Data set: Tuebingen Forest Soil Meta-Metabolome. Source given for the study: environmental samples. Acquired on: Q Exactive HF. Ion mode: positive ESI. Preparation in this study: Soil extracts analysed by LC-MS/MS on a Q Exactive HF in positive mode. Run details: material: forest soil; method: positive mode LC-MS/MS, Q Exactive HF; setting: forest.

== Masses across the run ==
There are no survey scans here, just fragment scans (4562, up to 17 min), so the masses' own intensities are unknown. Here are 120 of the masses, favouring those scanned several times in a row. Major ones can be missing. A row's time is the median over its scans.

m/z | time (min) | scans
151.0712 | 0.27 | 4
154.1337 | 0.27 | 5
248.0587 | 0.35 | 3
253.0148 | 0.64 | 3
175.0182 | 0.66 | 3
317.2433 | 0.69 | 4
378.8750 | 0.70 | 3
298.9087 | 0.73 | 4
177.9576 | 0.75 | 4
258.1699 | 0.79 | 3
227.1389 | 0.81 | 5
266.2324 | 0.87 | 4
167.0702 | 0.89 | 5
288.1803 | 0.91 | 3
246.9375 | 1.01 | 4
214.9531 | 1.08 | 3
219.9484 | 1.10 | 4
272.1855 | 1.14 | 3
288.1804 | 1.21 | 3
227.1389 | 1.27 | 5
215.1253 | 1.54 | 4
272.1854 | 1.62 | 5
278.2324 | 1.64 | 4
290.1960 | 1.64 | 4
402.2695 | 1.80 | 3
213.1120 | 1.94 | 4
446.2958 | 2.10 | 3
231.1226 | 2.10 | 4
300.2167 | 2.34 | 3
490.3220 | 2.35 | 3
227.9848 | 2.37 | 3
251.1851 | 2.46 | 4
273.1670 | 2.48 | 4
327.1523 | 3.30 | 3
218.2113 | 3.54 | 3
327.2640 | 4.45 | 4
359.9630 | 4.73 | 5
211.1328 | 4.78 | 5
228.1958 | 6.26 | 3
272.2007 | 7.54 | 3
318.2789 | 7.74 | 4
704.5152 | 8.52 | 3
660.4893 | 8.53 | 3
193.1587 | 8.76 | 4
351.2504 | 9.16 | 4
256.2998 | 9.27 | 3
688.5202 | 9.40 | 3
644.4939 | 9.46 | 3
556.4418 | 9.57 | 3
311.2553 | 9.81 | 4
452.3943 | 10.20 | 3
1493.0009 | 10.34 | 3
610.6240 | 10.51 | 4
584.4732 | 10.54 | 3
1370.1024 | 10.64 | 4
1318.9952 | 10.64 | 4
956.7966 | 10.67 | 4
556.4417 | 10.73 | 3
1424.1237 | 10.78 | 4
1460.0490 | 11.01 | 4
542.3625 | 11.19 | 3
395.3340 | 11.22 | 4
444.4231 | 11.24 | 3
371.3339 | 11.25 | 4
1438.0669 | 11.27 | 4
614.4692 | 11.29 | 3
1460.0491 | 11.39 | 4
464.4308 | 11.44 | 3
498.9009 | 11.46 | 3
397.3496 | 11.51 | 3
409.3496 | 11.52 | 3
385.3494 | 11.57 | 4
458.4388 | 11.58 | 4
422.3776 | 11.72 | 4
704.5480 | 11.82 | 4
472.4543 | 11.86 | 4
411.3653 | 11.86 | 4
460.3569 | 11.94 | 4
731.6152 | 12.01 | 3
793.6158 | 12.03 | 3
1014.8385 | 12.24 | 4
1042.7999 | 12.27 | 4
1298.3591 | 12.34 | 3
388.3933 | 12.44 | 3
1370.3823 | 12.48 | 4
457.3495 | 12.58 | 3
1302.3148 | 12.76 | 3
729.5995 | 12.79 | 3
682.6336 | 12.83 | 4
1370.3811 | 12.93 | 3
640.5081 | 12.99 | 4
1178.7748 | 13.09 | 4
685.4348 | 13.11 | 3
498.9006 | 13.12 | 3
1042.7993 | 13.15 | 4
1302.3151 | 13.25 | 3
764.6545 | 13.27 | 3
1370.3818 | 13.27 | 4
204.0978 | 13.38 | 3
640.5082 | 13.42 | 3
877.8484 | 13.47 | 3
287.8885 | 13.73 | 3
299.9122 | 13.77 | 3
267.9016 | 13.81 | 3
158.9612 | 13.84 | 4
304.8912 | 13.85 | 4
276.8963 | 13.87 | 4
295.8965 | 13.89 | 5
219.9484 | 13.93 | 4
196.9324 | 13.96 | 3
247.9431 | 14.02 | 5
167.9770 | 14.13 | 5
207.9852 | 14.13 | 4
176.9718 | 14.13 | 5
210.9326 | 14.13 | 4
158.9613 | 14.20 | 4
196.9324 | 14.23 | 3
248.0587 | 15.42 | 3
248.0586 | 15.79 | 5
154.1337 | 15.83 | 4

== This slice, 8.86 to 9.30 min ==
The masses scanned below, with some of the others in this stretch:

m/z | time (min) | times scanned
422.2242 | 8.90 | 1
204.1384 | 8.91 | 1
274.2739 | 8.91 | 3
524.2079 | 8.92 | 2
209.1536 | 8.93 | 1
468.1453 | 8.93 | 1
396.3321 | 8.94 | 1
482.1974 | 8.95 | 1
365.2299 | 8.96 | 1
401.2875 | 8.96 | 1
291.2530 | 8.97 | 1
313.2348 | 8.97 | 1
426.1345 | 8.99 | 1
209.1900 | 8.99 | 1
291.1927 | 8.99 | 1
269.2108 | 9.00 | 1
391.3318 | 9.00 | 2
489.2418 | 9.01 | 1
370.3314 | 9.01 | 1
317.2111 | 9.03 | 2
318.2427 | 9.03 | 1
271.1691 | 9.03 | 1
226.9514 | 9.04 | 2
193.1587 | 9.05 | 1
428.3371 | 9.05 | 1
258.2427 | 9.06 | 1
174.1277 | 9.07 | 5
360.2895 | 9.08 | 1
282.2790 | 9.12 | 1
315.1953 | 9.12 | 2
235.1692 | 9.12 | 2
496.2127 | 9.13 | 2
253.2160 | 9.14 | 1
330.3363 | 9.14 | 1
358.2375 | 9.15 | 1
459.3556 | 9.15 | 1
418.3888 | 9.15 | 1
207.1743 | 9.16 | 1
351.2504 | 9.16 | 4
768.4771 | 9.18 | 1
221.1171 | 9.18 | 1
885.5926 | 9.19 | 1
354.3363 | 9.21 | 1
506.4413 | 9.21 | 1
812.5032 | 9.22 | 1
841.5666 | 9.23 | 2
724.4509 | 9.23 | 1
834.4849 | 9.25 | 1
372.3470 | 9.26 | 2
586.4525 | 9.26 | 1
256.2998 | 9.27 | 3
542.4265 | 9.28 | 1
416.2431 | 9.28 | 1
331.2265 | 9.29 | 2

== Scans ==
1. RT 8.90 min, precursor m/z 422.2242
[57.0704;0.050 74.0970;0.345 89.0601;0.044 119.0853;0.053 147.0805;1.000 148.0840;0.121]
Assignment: By mass alone: 147.0805 C10H11O+, 74.0970 C4H12N+. Formula candidates: C26H33NO2P+, score 0.21.

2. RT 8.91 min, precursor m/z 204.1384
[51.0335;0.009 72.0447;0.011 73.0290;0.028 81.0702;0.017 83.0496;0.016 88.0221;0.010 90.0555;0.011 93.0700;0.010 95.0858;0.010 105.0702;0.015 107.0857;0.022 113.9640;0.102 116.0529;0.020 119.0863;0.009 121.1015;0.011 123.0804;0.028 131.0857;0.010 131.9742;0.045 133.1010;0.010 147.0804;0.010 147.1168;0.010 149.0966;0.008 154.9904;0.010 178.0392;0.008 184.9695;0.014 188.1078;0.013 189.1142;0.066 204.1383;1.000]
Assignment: Best ion formula, uncertain: C13H18NO+. A better scan would help confirm this.

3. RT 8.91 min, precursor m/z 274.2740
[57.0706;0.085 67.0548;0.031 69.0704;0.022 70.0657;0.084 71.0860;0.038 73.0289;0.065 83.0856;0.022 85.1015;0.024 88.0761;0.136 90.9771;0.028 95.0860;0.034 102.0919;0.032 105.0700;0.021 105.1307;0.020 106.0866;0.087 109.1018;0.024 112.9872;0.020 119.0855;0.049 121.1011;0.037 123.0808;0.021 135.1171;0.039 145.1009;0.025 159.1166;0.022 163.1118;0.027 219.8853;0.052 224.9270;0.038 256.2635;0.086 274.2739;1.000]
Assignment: Assigned ions: 256.2635 C16H34NO+, 73.0289 C3H5O2+, 57.0706 C4H9+. The ion is C16H36NO2+. (p = 1.00)

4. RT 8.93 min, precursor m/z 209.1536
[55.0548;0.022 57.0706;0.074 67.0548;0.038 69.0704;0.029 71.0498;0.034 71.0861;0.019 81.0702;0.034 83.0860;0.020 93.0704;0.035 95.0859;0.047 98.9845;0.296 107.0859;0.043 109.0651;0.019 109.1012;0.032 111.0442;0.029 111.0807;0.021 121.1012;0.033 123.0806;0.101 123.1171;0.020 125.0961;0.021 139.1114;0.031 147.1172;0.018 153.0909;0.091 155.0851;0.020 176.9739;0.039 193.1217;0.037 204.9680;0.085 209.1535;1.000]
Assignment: Losses from the precursor: C4H8 to 153.0909. Peaks explained: 153.0909 C9H13O2+, 123.0806 C8H11O+. Best ion formula, uncertain: C13H21O2+. (p = 0.89)

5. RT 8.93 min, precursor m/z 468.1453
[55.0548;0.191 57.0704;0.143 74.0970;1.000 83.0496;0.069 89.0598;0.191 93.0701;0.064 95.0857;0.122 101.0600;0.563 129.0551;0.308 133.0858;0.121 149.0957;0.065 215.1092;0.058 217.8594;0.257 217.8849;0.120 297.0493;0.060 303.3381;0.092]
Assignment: By mass alone: 129.0551 C6H9O3+, 101.0600 C5H9O2+, 89.0598 C4H9O2+, 74.0970 C4H12N+, 55.0548 C4H7+. Often a marker: 89.0598 (polyethylene glycol unit); isomers are possible. Formula candidates: C16H26N3O13+, score 0.40.

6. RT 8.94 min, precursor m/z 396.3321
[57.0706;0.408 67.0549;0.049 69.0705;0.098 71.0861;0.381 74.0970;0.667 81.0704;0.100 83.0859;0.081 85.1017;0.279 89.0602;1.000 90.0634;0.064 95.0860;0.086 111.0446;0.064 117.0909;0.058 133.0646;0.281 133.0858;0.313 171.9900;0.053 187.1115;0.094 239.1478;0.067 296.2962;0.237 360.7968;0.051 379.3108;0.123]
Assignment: Fragments: 89.0602 C4H9O2+, 57.0706 C4H9+. The ion is C20H46NO6+. (p = 0.95) Class: Organooxygen compounds.

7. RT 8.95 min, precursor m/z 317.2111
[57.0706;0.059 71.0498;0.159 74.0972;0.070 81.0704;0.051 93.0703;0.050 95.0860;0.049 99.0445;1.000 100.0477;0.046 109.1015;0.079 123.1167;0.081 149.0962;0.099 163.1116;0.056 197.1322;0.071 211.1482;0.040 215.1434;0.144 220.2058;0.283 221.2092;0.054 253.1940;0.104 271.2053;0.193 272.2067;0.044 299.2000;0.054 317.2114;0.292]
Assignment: Assigned ions: 215.1434 C15H19O+, 149.0962 C10H13O+, 123.1167 C9H15+, 109.1015 C8H13+, 99.0445 C5H7O2+, 71.0498 C4H7O+. C20H29O3+; most likely C20H28O3 as [M+H]+. No structure assigned. (p = 0.85).
Chance of each structure:
- CC(C)(O)c1ccc2c(c1)CCC1C(C)(C(=O)O)CCCC21C as [M+H]+ 44%
- CC(C)C1(O)C=C2C(=O)CC3C(C)(C(=O)O)CCCC3(C)C2CC1 as [M+H-H2O]+ 9%
- 12-Hydroxydehydroabietic Acid, CC(C)c1cc2c(cc1O)C1(C)CCCC(C)(C(=O)O)C1CC2 as [M+H]+ 5%
- C=CC1(C)C=C2C(=O)CC3C(C)(C(=O)O)CCCC3(C)C2CC1 as [M+H]+ 4%
- other 38%

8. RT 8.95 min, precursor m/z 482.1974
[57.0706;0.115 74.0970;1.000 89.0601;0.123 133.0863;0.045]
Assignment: Formula candidates: C18H32N3O12+, score 0.69. Top candidate: [M+H]+ of C18H31N3O12. If C18H32N3O12+: fragment formulas: 133.0863 C6H13O3+, 89.0601 C4H9O2+, 74.0970 C4H12N+, 57.0706 C4H9+.

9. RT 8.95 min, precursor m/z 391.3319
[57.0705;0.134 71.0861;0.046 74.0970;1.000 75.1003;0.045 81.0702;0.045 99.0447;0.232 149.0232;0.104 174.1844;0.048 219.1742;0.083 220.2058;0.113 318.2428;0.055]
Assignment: Formula candidates: C24H43N2O2+, score 0.53. Top candidate: [M+H]+ of C24H42N2O2. If C24H43N2O2+: fragment formulas: 99.0447 C5H7O2+, 74.0970 C4H12N+.

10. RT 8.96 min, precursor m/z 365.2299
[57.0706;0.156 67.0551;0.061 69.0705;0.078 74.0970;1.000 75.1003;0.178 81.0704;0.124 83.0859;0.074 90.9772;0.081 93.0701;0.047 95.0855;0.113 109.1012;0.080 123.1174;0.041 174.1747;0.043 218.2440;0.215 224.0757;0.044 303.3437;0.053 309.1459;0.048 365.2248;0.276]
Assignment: Best ion formula, uncertain: C19H34NaO5+. Another ion of the same compound would help confirm this. Much of the strong signal is not assigned to this ion.

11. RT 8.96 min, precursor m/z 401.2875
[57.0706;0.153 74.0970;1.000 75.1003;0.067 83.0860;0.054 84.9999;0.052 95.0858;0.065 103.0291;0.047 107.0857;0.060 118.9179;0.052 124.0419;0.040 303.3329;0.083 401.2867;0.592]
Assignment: The ion is C20H42NaO6+. Another ion of the same compound would help confirm this. Much of the strong signal is not assigned to this ion.

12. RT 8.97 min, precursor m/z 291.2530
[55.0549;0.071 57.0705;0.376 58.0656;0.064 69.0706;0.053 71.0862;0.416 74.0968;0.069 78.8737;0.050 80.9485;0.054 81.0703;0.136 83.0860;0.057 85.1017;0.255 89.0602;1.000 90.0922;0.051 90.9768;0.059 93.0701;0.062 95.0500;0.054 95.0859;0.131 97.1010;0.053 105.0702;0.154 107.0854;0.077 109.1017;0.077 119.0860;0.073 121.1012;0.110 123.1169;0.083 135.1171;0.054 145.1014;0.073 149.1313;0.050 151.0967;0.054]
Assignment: [M+H]+ of C16H34O4; a weak lead is 2-[2-(2-decoxyethoxy)ethoxy]ethanol, CCCCCCCCCCOCCOCCOCCO or something close to it. (p = 0.51). Class: Organooxygen compounds.
Chance of each structure for C16H34O4 [M+H]+:
- 2-[2-(2-decoxyethoxy)ethoxy]ethanol, CCCCCCCCCCOCCOCCOCCO 43%
- other 57%

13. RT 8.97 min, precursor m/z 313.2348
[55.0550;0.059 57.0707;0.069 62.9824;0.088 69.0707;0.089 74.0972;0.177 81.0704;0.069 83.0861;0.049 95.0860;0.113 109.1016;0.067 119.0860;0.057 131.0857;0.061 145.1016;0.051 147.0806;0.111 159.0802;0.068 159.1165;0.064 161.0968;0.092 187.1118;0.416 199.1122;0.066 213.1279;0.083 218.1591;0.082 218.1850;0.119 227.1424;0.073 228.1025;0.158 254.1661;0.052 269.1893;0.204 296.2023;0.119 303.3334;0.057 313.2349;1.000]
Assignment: Elutes with scan 12, and together they fit one molecule, C16H34O4, as [M+H]+ there and [M+Na]+ here. The ion is then C16H34NaO4+.

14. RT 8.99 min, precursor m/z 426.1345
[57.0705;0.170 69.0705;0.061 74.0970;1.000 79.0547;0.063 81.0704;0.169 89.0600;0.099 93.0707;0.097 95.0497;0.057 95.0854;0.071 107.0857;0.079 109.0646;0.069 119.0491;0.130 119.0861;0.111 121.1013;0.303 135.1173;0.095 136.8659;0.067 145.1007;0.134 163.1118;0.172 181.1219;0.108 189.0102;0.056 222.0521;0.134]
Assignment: By mass alone: 163.1118 C11H15O+, 121.1013 C9H13+, 81.0704 C6H9+, 74.0970 C4H12N+, 57.0705 C4H9+. Formula candidates: C14H24N3O12+, score 0.11.

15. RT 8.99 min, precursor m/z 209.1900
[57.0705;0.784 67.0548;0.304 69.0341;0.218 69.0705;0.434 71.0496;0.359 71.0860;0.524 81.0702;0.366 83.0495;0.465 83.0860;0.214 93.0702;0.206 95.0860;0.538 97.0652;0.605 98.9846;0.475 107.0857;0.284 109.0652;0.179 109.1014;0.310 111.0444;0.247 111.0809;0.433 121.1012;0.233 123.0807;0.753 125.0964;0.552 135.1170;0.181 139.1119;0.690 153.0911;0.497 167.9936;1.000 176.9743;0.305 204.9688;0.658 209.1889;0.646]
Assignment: By mass alone: 139.1119 C9H15O+, 125.0964 C8H13O+, 123.0807 C8H11O+, 97.0652 C6H9O+, 57.0705 C4H9+.

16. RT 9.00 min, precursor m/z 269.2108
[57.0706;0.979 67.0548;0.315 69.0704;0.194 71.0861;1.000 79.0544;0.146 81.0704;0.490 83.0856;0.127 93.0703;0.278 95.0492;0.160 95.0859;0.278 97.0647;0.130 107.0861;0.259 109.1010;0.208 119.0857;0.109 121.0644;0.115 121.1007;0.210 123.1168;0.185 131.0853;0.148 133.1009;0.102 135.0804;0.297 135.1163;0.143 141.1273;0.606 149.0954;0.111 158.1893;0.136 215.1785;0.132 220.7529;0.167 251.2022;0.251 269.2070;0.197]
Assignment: Fragment formulas: 141.1273 C9H17O+, 71.0861 C5H11+, 57.0706 C4H9+. The ion is C16H29O3+. (p = 0.96)

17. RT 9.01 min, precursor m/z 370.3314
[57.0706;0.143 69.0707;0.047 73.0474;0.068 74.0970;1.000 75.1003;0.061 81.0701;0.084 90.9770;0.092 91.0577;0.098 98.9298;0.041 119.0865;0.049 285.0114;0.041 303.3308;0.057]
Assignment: Fragment formulas: 74.0970 C4H12N+, 57.0706 C4H9+. The ion is C22H44NO3+. (p = 1.00)

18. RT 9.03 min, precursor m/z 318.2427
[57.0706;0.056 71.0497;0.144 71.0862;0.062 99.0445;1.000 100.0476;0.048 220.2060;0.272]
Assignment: Fragments: 220.2060 C15H26N+, 99.0445 C5H7O2+, 71.0497 C4H7O+. The ion is C20H32NO2+. (p = 0.97)

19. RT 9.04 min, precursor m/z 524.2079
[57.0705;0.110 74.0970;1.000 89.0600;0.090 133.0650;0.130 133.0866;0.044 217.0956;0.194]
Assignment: By mass alone: 89.0600 C4H9O2+, 74.0970 C4H12N+, 57.0705 C4H9+. Formula candidates: C20H34N3O13+, score 0.22.

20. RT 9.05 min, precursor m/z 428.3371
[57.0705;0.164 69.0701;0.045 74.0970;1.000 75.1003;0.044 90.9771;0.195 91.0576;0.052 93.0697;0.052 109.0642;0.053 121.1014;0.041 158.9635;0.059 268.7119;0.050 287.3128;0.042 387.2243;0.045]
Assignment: Best ion formula, uncertain: C24H46NO5+. Another ion of the same compound would help confirm this. (p = 0.82)

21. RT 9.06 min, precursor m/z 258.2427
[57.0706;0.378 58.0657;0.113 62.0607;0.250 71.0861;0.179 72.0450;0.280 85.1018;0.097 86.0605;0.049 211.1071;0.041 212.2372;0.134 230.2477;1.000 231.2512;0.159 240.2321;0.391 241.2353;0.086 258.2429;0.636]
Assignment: Fragment formulas: 240.2321 C15H30NO+, 230.2477 C14H32NO+. C15H32NO2+; most likely C15H31NO2 as [M+H]+. No structure assigned. (p = 0.92). Class: Carboxylic acids and derivatives.
Chance of each structure for C15H31NO2 [M+H]+:
- CCCCCCCCCCCCN(C=O)CCO (in silico) 20%
- other 80%

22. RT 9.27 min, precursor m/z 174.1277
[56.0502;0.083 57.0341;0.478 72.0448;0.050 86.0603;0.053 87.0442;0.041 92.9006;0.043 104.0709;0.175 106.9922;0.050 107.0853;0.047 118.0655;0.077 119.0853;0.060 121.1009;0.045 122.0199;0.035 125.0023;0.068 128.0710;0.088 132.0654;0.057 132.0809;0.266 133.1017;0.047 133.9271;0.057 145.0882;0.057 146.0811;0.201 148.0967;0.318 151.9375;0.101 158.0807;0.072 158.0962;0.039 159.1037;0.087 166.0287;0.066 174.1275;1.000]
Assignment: Losses from the precursor: C3H6 to 132.0809, C4H8 to 118.0655. Assigned ions: 133.1017 C10H13+, 132.0809 C9H10N+, 119.0853 C9H11+, 118.0655 C8H8N+, 107.0853 C8H11+, 56.0502 C3H6N+. Best ion formula, uncertain: C12H16N+.

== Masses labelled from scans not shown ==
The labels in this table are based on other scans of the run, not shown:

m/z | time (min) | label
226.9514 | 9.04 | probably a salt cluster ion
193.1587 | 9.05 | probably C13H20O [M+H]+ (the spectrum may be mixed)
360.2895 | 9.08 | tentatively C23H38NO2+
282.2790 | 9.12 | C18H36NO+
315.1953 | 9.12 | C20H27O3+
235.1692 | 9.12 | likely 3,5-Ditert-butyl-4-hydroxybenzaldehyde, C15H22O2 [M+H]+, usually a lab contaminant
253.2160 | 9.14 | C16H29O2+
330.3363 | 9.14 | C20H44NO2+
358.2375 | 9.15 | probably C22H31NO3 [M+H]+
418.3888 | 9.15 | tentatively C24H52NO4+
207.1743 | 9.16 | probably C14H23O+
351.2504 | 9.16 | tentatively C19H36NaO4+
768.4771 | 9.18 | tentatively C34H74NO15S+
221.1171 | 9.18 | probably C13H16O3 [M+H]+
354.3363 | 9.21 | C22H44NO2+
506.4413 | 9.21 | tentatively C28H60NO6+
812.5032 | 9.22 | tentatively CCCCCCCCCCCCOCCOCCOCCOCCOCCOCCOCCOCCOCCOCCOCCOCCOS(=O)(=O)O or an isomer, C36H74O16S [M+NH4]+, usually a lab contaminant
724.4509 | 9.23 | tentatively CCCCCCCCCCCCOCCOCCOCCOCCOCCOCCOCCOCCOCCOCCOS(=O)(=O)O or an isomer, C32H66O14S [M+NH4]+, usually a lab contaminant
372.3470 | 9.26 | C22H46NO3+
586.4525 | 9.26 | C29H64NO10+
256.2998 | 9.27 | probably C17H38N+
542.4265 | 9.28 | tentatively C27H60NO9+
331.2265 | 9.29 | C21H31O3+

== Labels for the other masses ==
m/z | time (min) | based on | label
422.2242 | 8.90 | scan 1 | not assigned
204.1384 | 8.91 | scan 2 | tentatively C13H18NO+
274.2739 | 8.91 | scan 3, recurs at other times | C16H36NO2+ (perhaps background, or a peak's tail)
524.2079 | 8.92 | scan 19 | not assigned
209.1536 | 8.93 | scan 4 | tentatively C13H21O2+
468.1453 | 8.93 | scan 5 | not assigned
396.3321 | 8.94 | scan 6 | C20H46NO6+, in a PEG-type series, so probably a contaminant
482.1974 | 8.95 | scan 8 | not assigned
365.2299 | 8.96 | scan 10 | tentatively C19H34NaO5+ (the spectrum may be mixed)
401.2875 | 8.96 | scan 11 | probably C20H42NaO6+ (the spectrum may be mixed)
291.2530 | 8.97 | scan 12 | tentatively 2-[2-(2-decoxyethoxy)ethoxy]ethanol or an isomer, C16H34O4 [M+H]+, usually a lab contaminant
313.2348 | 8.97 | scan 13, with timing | probably [M+Na]+ of the molecule that gives 291.2530 (tentatively 2-[2-(2-decoxyethoxy)ethoxy]ethanol or an isomer), usually a lab contaminant
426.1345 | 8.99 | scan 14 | not assigned
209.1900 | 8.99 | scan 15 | not assigned
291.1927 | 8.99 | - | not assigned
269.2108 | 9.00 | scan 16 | C16H29O3+
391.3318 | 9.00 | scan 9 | not assigned
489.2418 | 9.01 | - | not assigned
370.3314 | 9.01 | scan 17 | C22H44NO3+
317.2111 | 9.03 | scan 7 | probably C20H28O3 [M+H]+
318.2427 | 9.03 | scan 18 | C20H32NO2+
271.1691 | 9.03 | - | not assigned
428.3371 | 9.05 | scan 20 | tentatively C24H46NO5+
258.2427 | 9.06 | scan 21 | probably C15H31NO2 [M+H]+
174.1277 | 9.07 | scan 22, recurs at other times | tentatively C12H16N+ (perhaps background, or a peak's tail)
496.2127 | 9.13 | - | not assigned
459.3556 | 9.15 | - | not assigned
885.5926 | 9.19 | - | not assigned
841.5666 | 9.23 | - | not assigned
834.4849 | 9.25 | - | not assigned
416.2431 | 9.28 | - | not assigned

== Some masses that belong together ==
- At 8.97 min, 2 masses probably come from one molecule, tentatively 2-[2-(2-decoxyethoxy)ethoxy]ethanol or an isomer (C16H34O4), usually a lab contaminant: 291.2530 [M+H]+ and 313.2348 [M+Na]+.